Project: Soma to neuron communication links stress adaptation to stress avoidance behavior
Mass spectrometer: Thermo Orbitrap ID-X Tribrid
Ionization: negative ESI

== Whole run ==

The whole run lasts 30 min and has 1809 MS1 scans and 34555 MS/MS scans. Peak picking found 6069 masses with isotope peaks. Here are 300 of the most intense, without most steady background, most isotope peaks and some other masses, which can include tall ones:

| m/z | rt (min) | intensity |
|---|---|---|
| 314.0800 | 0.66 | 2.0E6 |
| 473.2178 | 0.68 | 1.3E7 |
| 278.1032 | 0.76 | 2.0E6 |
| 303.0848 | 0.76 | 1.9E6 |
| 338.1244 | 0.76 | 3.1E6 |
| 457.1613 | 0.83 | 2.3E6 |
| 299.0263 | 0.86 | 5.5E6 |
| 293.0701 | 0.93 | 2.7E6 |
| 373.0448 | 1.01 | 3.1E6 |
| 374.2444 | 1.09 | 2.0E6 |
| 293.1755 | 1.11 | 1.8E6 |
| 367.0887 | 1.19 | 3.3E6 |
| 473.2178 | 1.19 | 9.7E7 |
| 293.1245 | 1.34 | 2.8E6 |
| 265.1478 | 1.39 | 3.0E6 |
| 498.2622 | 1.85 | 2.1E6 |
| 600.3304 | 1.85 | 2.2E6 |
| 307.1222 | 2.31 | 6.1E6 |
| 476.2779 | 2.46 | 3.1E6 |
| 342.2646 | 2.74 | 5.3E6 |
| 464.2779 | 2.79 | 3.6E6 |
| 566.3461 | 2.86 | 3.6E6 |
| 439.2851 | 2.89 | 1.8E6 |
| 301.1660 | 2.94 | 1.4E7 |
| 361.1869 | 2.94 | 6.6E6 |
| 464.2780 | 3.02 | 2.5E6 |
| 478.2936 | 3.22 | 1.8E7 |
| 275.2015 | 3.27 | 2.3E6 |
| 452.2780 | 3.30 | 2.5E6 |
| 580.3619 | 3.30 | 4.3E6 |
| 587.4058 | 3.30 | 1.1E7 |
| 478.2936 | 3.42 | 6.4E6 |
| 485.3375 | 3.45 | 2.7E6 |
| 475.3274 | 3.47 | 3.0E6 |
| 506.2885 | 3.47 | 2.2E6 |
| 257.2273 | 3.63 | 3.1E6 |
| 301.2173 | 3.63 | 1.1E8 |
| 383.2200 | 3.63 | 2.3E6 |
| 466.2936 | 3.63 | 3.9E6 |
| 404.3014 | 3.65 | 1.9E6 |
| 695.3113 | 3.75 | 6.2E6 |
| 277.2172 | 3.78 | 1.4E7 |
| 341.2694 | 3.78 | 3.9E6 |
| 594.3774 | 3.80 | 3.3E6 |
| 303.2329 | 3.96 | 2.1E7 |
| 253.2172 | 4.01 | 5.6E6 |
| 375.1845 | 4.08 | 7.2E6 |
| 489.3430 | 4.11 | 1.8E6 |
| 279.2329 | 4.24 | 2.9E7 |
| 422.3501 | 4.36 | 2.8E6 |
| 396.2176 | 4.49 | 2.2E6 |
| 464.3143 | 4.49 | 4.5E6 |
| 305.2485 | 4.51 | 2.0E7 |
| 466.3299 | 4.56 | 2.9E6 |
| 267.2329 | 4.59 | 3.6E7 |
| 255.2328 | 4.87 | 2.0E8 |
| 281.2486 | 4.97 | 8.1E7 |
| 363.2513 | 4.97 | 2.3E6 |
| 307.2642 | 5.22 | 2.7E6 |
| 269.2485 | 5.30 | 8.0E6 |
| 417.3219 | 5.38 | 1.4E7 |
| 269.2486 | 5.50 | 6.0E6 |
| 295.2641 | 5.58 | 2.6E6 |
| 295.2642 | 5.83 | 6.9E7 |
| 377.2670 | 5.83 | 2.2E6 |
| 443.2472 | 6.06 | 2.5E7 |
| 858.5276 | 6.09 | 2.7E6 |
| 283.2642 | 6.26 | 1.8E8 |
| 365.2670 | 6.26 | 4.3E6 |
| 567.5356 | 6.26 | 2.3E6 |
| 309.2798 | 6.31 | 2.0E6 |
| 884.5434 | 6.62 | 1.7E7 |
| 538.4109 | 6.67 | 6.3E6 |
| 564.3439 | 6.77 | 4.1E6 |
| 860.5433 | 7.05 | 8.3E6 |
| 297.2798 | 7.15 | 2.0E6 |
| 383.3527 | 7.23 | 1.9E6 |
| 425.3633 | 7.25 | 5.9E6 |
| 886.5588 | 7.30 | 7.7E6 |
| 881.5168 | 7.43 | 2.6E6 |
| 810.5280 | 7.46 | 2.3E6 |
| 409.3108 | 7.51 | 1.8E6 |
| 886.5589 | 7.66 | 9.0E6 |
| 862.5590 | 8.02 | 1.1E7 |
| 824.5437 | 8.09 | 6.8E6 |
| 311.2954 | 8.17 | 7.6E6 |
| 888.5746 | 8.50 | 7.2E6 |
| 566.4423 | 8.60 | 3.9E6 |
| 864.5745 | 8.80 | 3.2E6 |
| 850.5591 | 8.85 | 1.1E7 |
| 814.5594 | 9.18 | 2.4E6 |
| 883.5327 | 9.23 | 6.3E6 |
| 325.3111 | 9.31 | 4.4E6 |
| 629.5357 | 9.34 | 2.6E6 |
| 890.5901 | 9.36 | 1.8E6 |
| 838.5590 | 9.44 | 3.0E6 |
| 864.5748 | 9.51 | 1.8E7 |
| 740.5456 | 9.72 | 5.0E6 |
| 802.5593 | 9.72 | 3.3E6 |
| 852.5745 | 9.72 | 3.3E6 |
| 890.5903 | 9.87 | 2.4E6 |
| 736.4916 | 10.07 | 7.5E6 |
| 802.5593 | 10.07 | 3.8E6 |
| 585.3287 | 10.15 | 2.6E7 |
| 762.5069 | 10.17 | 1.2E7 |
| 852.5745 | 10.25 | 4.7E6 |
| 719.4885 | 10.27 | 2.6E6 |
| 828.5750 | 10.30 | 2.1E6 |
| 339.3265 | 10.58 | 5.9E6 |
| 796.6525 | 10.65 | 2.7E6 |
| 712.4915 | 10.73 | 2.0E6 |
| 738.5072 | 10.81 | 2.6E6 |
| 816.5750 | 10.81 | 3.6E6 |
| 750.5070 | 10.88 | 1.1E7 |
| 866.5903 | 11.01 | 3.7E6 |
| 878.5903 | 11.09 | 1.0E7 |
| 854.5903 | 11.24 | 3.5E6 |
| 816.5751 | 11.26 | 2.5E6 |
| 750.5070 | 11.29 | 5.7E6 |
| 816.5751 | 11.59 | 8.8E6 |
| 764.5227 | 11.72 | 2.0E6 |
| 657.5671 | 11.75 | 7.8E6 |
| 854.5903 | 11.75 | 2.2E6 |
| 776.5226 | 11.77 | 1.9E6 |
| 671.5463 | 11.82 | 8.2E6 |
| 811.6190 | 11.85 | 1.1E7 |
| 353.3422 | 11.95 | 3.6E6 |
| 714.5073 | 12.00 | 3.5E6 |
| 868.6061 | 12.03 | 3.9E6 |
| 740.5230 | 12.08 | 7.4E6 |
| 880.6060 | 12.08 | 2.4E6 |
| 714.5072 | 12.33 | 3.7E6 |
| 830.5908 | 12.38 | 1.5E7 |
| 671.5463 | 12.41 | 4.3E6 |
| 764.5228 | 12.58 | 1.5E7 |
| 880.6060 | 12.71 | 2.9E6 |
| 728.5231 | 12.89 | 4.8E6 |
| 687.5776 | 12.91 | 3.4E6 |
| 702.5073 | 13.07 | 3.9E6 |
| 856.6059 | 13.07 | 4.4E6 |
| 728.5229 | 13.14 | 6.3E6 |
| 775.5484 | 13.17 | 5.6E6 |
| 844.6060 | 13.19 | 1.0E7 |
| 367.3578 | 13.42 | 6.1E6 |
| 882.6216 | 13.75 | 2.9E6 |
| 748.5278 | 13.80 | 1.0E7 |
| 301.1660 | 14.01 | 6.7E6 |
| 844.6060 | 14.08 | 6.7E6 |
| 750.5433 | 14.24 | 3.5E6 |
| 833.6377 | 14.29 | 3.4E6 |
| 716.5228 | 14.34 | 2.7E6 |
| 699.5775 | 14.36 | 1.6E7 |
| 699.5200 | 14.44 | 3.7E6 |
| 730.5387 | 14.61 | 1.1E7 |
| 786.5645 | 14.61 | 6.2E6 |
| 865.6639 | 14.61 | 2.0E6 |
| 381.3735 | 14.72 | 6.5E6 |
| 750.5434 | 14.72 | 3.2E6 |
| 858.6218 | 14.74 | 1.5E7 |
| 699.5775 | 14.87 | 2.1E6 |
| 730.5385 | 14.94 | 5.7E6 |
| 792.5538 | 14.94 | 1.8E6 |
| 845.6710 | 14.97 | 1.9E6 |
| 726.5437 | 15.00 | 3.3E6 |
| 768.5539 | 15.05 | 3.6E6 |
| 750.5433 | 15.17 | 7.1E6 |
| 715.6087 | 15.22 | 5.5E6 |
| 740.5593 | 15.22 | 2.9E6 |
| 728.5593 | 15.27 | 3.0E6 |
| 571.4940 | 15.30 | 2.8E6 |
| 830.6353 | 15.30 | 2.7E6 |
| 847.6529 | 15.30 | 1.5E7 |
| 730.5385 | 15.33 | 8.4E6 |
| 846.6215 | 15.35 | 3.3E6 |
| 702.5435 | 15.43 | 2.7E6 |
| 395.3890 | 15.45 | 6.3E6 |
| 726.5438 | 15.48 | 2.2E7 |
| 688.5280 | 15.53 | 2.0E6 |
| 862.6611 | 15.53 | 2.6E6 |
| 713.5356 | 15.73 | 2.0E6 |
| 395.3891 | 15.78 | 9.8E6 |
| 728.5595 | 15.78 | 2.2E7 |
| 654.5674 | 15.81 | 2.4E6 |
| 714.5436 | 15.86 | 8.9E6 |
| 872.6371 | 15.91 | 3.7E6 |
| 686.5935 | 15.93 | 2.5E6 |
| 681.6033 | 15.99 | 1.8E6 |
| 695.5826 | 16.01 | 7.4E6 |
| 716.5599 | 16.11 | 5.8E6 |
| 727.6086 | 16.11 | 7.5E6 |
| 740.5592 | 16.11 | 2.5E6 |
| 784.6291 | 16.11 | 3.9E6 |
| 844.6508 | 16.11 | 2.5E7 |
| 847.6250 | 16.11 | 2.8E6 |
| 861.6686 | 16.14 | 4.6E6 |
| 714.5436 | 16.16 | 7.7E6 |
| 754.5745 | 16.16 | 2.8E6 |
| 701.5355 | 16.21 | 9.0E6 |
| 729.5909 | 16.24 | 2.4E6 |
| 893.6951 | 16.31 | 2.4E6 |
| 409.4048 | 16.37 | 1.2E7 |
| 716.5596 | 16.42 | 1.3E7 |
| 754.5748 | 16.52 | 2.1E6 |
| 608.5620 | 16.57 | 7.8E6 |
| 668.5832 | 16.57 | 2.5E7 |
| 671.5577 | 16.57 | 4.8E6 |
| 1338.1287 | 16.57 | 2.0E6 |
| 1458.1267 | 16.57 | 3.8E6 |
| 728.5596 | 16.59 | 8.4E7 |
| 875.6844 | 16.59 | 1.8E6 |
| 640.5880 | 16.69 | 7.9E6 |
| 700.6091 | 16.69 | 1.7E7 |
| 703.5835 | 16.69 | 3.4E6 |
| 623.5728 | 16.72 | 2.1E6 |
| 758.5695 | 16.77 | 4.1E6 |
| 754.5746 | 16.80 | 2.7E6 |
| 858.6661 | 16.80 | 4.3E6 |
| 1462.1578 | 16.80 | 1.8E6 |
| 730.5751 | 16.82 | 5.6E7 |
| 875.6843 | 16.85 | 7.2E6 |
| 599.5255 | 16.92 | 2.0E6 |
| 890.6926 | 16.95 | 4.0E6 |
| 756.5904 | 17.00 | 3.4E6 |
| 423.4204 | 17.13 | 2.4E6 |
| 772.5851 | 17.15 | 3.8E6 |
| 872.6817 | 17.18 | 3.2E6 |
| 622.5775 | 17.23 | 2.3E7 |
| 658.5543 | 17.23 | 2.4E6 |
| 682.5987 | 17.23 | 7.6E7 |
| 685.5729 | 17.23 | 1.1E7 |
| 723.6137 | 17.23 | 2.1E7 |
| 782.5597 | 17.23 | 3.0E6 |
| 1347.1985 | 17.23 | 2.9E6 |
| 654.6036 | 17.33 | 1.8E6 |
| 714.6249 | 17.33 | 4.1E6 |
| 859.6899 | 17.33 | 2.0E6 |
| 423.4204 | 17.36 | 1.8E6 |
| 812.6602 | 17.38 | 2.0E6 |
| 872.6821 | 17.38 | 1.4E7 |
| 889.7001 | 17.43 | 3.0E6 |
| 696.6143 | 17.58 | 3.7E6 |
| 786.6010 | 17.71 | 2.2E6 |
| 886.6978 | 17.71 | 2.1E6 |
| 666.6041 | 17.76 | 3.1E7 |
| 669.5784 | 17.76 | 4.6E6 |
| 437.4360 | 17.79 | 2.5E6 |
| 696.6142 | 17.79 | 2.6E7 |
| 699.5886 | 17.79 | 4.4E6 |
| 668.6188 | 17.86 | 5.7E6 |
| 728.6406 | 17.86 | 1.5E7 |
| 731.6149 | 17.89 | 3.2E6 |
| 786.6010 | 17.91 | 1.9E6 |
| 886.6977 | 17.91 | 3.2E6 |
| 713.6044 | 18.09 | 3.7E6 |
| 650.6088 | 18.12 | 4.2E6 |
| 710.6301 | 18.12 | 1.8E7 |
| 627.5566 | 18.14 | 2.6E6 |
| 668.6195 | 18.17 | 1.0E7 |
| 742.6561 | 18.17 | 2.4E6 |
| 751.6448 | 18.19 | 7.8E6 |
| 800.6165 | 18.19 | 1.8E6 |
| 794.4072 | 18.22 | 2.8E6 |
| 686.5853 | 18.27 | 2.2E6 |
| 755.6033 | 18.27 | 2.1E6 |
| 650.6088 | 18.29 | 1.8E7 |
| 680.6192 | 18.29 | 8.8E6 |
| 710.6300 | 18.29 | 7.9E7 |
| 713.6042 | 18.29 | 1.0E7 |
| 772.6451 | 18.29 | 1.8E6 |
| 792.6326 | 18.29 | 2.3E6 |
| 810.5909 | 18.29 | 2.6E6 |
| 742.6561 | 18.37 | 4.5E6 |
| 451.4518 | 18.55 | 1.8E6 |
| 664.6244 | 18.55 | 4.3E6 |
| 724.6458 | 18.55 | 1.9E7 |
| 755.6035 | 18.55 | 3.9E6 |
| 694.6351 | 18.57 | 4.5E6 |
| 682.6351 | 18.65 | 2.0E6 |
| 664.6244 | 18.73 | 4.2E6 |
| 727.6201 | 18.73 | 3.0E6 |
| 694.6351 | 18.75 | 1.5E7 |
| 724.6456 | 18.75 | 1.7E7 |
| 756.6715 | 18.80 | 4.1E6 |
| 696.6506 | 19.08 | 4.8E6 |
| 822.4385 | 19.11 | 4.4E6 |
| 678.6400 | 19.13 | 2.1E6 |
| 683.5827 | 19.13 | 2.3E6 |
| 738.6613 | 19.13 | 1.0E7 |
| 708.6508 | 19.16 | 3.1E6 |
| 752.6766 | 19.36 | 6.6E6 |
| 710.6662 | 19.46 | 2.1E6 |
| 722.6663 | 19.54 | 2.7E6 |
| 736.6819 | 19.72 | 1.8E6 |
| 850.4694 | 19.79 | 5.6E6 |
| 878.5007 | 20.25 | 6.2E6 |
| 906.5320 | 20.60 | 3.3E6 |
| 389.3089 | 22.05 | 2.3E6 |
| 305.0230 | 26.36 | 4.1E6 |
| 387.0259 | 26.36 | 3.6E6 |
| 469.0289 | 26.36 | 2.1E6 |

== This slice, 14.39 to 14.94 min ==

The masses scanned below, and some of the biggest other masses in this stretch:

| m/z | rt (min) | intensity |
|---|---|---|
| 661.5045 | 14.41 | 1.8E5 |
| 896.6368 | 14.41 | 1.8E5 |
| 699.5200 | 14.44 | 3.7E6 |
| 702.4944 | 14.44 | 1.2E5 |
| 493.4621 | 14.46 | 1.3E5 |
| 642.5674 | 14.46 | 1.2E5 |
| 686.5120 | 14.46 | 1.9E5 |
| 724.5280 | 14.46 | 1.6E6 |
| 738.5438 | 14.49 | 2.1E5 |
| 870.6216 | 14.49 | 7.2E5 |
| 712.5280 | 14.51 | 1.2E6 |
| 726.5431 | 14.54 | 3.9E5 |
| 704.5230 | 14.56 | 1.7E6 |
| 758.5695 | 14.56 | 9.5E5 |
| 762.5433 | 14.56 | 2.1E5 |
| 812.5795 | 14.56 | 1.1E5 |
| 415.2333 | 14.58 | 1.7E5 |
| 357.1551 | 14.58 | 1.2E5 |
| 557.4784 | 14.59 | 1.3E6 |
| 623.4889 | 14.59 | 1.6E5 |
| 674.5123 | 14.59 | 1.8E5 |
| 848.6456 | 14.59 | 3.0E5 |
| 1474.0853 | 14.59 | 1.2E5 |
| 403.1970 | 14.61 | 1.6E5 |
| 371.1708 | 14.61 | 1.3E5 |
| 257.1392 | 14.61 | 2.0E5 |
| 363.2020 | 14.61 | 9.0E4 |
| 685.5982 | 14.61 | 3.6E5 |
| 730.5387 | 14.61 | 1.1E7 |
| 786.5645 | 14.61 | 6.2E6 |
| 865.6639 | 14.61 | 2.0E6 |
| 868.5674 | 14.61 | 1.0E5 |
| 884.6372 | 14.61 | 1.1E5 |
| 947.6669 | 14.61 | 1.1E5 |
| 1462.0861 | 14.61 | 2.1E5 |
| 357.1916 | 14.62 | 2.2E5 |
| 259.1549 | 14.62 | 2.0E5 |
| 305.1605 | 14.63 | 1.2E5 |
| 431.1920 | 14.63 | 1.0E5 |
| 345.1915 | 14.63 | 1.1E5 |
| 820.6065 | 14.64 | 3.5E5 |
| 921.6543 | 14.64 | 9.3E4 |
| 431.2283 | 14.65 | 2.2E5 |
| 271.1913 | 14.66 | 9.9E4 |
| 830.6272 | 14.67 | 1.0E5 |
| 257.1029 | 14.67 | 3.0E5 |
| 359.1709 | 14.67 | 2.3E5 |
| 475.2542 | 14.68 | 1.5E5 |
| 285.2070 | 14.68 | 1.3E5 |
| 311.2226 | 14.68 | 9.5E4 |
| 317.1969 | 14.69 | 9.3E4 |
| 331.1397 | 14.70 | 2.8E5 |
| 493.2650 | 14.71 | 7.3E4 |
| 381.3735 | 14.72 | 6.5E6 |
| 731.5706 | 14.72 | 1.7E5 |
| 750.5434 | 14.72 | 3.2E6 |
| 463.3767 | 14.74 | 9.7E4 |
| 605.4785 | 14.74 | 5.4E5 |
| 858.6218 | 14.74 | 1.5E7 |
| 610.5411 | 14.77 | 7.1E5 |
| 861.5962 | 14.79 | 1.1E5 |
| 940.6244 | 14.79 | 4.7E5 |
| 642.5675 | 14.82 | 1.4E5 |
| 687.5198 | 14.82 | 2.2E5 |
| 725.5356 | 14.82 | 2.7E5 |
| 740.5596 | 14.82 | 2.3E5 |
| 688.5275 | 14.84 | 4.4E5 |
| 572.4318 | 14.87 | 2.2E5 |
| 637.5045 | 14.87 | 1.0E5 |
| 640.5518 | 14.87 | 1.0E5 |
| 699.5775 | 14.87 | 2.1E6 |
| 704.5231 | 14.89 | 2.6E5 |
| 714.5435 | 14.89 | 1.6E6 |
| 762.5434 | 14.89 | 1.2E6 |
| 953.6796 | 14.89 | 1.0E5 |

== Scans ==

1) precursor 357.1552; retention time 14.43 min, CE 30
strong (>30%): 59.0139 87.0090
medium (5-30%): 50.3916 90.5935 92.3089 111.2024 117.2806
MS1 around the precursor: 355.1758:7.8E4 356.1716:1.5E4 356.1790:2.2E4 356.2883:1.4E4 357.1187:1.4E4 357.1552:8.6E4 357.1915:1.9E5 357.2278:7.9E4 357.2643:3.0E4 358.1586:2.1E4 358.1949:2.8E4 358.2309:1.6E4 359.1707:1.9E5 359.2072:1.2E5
Ion formula C17H25O8-; adduct and structure open. The spectrum may be mixed.
Peaks: 59.0139 = C2H3O2- | 87.0090 = C3H3O3-

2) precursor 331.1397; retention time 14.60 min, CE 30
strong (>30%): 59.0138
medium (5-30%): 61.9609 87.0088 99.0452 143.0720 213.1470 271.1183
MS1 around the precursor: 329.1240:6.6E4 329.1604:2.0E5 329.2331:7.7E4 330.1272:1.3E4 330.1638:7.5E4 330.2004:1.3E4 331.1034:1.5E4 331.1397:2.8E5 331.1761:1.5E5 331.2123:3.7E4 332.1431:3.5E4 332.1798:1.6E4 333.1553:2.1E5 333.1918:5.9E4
Ion formula C15H23O8-; adduct and structure open.
Peaks: 59.0138 = C2H3O2- | 87.0088 = C3H3O3- | 99.0452 = C5H7O2- | 143.0720 = C7H11O3- (C8H12O5 lost) | 271.1183 = C13H19O6- (C2H4O2 lost)

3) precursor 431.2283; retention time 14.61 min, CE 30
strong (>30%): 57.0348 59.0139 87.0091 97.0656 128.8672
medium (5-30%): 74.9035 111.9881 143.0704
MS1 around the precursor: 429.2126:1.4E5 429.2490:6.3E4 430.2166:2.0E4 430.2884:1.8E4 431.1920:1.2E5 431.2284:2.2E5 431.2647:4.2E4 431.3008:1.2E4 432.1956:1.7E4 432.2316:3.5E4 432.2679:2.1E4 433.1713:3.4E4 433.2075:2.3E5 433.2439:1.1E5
Ion formula C21H35O9-; adduct and structure open.
Peaks: 57.0348 = C3H5O- | 59.0139 = C2H3O2- | 87.0091 = C3H3O3- | 97.0656 = C6H9O- | 143.0704 = C7H11O3-

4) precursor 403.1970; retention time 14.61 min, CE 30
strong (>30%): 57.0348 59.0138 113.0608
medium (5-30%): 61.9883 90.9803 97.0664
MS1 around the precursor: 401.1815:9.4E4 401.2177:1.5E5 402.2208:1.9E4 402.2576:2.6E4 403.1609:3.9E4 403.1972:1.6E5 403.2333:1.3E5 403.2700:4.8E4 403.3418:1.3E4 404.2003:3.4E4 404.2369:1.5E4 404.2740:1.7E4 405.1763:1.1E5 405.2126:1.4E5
Ion formula C19H31O9-; adduct and structure open.
Peaks: 57.0348 = C3H5O- | 59.0138 = C2H3O2- | 97.0664 = C6H9O- | 113.0608 = C6H9O2-

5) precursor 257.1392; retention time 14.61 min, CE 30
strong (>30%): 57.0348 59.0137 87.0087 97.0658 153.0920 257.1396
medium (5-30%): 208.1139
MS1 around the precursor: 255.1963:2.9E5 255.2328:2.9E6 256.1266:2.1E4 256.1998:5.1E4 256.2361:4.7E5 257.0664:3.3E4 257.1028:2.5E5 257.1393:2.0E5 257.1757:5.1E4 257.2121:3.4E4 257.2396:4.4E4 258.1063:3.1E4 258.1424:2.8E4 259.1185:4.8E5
Ion formula C13H21O5-; adduct and structure open.
Peaks: 57.0348 = C3H5O- | 59.0137 = C2H3O2- (C11H18O3 lost) | 87.0087 = C3H3O3- (C10H18O2 lost) | 97.0658 = C6H9O- (C7H12O4 lost) | 153.0920 = C9H13O2- (C4H8O3 lost) | 257.1396 = C13H21O5- (precursor)

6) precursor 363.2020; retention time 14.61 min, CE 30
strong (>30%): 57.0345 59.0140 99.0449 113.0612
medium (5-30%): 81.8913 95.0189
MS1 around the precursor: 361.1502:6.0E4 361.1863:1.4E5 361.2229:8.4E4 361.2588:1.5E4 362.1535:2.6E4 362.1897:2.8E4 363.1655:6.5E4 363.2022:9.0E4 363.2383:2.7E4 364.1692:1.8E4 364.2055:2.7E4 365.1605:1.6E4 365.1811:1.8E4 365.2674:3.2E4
Ion formula C17H31O8-; adduct and structure open.
Peaks: 57.0345 = C3H5O- | 59.0140 = C2H3O2- | 99.0449 = C5H7O2- | 113.0612 = C6H9O2-

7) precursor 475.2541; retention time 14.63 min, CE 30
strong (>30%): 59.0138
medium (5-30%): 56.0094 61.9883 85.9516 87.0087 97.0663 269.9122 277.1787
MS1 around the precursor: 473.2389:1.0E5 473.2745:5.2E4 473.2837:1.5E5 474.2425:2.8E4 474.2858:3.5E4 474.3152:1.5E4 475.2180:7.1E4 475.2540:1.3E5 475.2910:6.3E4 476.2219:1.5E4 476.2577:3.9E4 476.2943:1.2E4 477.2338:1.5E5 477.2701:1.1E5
Ion formula C23H39O10-; adduct and structure open. This ion alone may not settle the call.
Peaks: 59.0138 = C2H3O2- | 87.0087 = C3H3O3- | 97.0663 = C6H9O-

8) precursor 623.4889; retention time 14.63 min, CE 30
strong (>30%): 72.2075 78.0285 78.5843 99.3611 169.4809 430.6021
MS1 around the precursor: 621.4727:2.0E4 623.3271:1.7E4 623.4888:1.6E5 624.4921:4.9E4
Best ion formula, uncertain: C37H67O7-. This ion alone may not settle the call. Some main peaks are unassigned, so the spectrum may be mixed.

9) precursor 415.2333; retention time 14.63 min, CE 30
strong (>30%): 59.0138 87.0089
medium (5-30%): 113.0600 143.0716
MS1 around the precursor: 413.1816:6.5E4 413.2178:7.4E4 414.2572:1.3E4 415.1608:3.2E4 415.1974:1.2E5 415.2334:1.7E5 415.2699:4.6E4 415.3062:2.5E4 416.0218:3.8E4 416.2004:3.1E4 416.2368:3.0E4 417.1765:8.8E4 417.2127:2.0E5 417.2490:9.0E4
Ion formula C21H35O8-; adduct and structure open.
Peaks: 59.0138 = C2H3O2- | 87.0089 = C3H3O3- | 113.0600 = C6H9O2- | 143.0716 = C7H11O3-

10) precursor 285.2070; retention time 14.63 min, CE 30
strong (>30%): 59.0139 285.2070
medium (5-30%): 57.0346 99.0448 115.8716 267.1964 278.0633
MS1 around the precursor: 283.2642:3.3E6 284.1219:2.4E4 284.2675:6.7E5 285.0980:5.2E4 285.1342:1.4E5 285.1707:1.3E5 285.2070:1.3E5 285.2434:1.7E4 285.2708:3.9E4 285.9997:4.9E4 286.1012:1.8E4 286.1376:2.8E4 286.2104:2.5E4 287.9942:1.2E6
Ion formula C16H29O4-; adduct and structure open.
Peaks: 57.0346 = C3H5O- | 59.0139 = C2H3O2- | 99.0448 = C5H7O2- (C11H22O2 lost) | 267.1964 = C16H27O3- (H2O lost) | 285.2070 = C16H29O4- (precursor)

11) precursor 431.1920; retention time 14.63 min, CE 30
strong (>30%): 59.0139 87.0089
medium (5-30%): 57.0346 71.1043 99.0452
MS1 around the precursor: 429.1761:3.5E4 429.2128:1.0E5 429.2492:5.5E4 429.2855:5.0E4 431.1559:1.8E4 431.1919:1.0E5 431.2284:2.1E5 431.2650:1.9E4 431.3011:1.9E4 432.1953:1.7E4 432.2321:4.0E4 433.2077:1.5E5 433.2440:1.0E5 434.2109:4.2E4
Ion formula C20H31O10-; adduct and structure open.
Peaks: 57.0346 = C3H5O- | 59.0139 = C2H3O2- | 87.0089 = C3H3O3- | 99.0452 = C5H7O2-

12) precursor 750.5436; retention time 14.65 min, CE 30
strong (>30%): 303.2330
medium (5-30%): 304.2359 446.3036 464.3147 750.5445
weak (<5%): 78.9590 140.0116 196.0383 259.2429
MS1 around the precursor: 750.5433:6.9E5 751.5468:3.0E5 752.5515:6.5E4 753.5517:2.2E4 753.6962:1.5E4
Ion C43H77NO7P-, likely [M-H]- of C43H78NO7P; structure open.
Peaks: 303.2330 = C20H31O2- | 446.3036 = C23H45NO5P- | 464.3147 = C23H47NO6P- | 750.5445 = C43H77NO7P- (precursor)

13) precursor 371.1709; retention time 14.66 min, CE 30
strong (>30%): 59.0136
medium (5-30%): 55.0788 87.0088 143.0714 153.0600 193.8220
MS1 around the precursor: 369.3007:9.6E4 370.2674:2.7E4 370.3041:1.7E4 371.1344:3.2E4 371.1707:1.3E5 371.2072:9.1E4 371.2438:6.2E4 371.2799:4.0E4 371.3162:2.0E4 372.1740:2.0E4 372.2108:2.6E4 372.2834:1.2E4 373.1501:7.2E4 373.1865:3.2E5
Ion formula C18H27O8-; adduct and structure open.
Peaks: 59.0136 = C2H3O2- | 87.0088 = C3H3O3- | 143.0714 = C7H11O3-

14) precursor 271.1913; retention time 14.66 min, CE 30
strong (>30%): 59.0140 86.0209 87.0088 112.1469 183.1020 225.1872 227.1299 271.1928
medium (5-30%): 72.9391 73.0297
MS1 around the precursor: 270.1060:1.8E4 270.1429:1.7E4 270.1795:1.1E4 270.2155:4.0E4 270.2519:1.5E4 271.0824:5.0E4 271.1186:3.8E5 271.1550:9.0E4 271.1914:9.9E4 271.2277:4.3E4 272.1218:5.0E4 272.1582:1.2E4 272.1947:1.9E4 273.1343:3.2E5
Ion formula C15H27O4-; adduct and structure open.
Peaks: 59.0140 = C2H3O2- | 73.0297 = C3H5O2- (C12H22O2 lost) | 87.0088 = C3H3O3- (C12H24O lost) | 183.1020 = C10H15O3- (C5H12O lost) | 271.1928 = C15H27O4- (precursor)

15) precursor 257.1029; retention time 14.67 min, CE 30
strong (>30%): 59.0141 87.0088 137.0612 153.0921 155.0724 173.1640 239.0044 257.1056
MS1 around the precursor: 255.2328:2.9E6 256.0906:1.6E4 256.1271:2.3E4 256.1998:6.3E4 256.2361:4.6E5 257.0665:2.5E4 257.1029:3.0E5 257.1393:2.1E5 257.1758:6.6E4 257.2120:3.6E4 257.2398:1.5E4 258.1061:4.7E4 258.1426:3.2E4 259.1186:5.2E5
Ion formula C12H17O6-; adduct and structure open.
Peaks: 59.0141 = C2H3O2- (C10H14O4 lost) | 87.0088 = C3H3O3- (C9H14O3 lost) | 137.0612 = C8H9O2- (C4H8O4 lost) | 153.0921 = C9H13O2- (C3H4O4 lost) | 257.1056 = C12H17O6- (precursor)

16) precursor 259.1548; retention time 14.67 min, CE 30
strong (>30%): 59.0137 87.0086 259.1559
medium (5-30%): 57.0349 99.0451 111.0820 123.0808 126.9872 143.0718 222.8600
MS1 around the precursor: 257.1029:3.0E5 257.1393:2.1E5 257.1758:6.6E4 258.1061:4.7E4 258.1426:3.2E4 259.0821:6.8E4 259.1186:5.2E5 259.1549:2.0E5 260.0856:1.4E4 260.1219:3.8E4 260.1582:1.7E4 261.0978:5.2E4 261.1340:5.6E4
Ion formula C13H23O5-; adduct and structure open.
Peaks: 57.0349 = C3H5O- | 59.0137 = C2H3O2- | 87.0086 = C3H3O3- (C10H20O2 lost) | 99.0451 = C5H7O2- (C8H16O3 lost) | 111.0820 = C7H11O- (C6H12O4 lost) | 123.0808 = C8H11O- (C5H12O4 lost) | 143.0718 = C7H11O3- (C6H12O2 lost) | 259.1559 = C13H23O5- (precursor)

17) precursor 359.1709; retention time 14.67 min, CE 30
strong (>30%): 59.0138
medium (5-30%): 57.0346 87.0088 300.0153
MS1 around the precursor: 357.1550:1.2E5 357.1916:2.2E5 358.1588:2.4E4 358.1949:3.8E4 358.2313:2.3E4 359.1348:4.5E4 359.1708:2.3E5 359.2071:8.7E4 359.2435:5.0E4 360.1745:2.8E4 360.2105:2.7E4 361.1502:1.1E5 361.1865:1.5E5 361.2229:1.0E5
Ion formula C17H27O8-; adduct and structure open.
Peaks: 57.0346 = C3H5O- | 59.0138 = C2H3O2- | 87.0088 = C3H3O3-

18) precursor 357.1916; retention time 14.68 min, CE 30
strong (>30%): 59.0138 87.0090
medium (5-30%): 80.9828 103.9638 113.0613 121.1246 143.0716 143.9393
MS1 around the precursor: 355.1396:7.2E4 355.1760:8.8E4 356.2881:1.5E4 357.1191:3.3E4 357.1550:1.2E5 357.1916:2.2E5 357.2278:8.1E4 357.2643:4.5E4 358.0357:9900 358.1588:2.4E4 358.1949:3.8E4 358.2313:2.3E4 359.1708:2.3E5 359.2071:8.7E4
Ion formula C18H29O7-; adduct and structure open.
Peaks: 59.0138 = C2H3O2- | 87.0090 = C3H3O3- | 113.0613 = C6H9O2- | 143.0716 = C7H11O3-

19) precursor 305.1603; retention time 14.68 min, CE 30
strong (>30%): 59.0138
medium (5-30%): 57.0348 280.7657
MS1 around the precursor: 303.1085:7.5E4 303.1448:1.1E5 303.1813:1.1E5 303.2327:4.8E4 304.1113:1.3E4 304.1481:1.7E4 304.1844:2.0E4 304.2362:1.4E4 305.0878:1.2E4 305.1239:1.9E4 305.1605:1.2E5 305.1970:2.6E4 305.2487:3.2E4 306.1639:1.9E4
Ion formula C14H25O7-; adduct and structure open.
Peaks: 57.0348 = C3H5O- | 59.0138 = C2H3O2-

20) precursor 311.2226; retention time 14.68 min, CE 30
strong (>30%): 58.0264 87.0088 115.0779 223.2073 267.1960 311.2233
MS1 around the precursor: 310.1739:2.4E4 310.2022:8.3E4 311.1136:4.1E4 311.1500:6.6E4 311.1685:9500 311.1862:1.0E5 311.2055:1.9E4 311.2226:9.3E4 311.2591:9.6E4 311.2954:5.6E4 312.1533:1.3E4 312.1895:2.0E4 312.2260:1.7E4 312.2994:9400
Ion formula C18H31O4-; adduct and structure open.
Peaks: 87.0088 = C3H3O3- | 223.2073 = C15H27O- (C3H4O3 lost) | 267.1960 = C16H27O3- (C2H4O lost) | 311.2233 = C18H31O4- (precursor)

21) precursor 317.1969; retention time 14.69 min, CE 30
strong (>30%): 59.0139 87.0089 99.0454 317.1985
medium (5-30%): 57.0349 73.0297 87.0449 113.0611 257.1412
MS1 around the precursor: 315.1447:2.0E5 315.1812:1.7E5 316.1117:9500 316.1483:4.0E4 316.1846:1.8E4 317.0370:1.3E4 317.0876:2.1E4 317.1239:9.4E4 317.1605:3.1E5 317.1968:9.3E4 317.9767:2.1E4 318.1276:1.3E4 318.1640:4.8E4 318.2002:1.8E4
Ion formula C16H29O6-; adduct and structure open.
Peaks: 57.0349 = C3H5O- | 59.0139 = C2H3O2- | 73.0297 = C3H5O2- | 87.0089 = C3H3O3- | 87.0449 = C4H7O2- | 99.0454 = C5H7O2- | 113.0611 = C6H9O2- | 317.1985 = C16H29O6- (precursor)

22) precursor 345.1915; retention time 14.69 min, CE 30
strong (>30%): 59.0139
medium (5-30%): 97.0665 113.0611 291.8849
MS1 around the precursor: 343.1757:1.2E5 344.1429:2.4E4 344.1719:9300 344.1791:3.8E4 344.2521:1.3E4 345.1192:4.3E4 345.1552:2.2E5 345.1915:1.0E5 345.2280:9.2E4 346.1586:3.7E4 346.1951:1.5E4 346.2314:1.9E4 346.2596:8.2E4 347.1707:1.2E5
Ion formula C17H29O7-; adduct and structure open.
Peaks: 59.0139 = C2H3O2- | 97.0665 = C6H9O- | 113.0611 = C6H9O2-

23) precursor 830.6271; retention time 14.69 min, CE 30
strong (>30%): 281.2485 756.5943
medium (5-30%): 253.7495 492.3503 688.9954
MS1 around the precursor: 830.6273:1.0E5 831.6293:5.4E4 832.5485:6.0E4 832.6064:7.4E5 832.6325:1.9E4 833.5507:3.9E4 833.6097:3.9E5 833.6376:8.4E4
Ion C46H89NO9P-, likely [M+CH3COO]- of C44H86NO7P; structure open. Likely class: Glycerophospholipids.
Peaks: 281.2485 = C18H33O2-

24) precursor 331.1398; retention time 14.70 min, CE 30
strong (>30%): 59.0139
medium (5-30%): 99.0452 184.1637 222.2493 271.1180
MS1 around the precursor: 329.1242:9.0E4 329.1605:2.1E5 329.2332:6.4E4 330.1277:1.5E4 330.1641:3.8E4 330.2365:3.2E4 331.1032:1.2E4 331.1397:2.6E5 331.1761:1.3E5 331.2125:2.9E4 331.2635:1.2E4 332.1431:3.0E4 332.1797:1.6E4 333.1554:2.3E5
Ion formula C15H23O8-; adduct and structure open.
Peaks: 59.0139 = C2H3O2- | 99.0452 = C5H7O2- | 271.1180 = C13H19O6- (C2H4O2 lost)

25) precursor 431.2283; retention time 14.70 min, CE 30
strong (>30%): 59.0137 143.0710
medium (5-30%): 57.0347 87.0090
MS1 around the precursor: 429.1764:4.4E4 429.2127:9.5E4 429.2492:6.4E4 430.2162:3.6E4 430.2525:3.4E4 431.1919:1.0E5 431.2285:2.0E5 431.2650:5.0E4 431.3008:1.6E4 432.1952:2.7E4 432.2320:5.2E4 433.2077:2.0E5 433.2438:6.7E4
Ion formula C21H35O9-; adduct and structure open.
Peaks: 57.0347 = C3H5O- | 59.0137 = C2H3O2- | 87.0090 = C3H3O3- | 143.0710 = C7H11O3-

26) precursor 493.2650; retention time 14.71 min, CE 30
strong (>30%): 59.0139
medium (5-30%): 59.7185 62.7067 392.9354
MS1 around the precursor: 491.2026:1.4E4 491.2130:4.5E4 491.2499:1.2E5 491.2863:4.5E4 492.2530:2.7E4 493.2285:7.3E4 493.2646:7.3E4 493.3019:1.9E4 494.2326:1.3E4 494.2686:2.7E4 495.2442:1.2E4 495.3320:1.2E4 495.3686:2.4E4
Best ion formula, uncertain: C23H41O11-. This ion alone may not settle the call. The spectrum may be mixed.
Peaks: 59.0139 = C2H3O2-

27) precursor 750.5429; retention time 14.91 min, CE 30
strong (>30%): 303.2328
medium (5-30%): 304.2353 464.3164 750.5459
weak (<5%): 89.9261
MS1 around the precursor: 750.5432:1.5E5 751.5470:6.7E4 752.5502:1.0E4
Ion C43H77NO7P-, likely [M-H]- of C43H78NO7P; structure open. Likely class: Glycerophospholipids.
Peaks: 303.2328 = C20H31O2- | 750.5459 = C43H77NO7P- (precursor)

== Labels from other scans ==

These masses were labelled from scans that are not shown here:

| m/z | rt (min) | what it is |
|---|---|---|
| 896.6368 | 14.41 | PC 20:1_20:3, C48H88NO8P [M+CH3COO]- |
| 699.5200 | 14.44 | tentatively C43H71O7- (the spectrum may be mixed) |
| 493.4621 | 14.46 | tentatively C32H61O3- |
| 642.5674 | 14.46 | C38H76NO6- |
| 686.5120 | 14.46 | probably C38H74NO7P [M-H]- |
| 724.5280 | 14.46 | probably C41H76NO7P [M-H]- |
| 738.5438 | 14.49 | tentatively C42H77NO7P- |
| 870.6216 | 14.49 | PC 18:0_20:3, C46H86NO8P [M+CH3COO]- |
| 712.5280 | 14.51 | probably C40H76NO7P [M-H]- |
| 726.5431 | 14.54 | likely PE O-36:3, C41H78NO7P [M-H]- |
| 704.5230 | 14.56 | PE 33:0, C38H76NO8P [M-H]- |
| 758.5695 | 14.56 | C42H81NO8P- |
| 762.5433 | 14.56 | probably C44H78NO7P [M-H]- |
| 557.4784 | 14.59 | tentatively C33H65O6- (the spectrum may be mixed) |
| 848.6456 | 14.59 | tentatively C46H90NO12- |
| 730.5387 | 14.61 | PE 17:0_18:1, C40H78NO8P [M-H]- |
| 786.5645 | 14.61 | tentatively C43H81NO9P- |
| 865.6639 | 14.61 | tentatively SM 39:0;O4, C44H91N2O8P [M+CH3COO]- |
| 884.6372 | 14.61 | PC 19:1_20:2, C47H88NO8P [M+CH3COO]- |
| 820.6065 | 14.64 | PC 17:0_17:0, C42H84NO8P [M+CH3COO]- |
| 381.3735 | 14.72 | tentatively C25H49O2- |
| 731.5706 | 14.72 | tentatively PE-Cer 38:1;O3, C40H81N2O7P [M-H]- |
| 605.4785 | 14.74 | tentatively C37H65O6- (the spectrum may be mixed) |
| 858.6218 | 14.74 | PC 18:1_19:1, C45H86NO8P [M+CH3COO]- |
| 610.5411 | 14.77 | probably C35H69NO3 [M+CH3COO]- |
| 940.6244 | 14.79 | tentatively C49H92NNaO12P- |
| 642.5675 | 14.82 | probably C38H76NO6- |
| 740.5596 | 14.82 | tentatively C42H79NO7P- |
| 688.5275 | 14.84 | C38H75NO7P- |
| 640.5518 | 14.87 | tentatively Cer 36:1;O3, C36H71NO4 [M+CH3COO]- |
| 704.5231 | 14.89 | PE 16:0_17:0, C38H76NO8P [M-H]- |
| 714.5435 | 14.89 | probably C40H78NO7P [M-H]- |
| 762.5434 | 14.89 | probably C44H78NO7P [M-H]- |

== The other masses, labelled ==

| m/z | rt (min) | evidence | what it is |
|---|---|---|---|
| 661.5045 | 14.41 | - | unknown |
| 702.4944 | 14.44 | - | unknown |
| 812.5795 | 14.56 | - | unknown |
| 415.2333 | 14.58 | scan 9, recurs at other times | C21H35O8- (perhaps background, or a peak's tail) |
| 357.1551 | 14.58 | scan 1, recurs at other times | C17H25O8- (the spectrum may be mixed) (perhaps background, or a peak's tail) |
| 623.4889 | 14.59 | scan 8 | tentatively C37H67O7- (the spectrum may be mixed) |
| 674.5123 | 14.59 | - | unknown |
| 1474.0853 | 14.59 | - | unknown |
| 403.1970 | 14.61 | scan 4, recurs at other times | C19H31O9- (perhaps background, or a peak's tail) |
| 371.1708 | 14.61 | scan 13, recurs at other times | C18H27O8- (perhaps background, or a peak's tail) |
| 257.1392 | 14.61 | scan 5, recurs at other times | C13H21O5- (perhaps background, or a peak's tail) |
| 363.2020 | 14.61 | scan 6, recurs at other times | C17H31O8- (perhaps background, or a peak's tail) |
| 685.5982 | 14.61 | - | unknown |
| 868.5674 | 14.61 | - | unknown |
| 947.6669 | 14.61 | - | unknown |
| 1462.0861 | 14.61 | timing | probably [2M-H]- of the molecule that gives 730.5387 (PE 17:0_18:1) |
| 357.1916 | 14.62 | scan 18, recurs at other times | C18H29O7- (perhaps background, or a peak's tail) |
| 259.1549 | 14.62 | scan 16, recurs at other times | C13H23O5- (perhaps background, or a peak's tail) |
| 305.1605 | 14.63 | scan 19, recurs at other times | C14H25O7- (perhaps background, or a peak's tail) |
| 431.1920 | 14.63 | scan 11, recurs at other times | C20H31O10- (perhaps background, or a peak's tail) |
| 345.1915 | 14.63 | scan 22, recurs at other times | C17H29O7- (perhaps background, or a peak's tail) |
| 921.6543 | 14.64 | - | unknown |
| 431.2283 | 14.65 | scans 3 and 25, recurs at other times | C21H35O9- (perhaps background, or a peak's tail) |
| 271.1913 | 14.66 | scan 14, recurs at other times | C15H27O4- (perhaps background, or a peak's tail) |
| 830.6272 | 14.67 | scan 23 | probably C44H86NO7P [M+CH3COO]- |
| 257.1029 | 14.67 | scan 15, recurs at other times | C12H17O6- (perhaps background, or a peak's tail) |
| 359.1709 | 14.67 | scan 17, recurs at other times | C17H27O8- (perhaps background, or a peak's tail) |
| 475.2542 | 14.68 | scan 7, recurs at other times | probably C23H39O10- (perhaps background, or a peak's tail) |
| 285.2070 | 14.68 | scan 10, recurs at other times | C16H29O4- (perhaps background, or a peak's tail) |
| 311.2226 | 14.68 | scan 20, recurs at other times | C18H31O4- (perhaps background, or a peak's tail) |
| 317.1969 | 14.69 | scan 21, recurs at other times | C16H29O6- (perhaps background, or a peak's tail) |
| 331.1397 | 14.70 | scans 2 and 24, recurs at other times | C15H23O8- (perhaps background, or a peak's tail) |
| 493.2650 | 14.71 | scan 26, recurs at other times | tentatively C23H41O11- (the spectrum may be mixed) (perhaps background, or a peak's tail) |
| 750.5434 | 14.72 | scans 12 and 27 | probably C43H78NO7P [M-H]- |
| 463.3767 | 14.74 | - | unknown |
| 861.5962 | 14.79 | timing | probably [M+NO3]- of the molecule that gives 858.6218 (PC 18:1_19:1) |
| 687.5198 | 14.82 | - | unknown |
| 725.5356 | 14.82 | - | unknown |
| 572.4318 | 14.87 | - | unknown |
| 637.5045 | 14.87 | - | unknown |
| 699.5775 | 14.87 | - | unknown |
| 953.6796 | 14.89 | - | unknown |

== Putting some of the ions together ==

- At 14.61 min, 2 masses probably come from one molecule, PE 17:0_18:1 (C40H78NO8P): 730.5387 [M-H]- and 1462.0861 [2M-H]-.
- At 14.74 min, 2 masses probably come from one molecule, PC 18:1_19:1 (C45H86NO8P): 858.6218 [M+CH3COO]- and 861.5962 [M+NO3]-.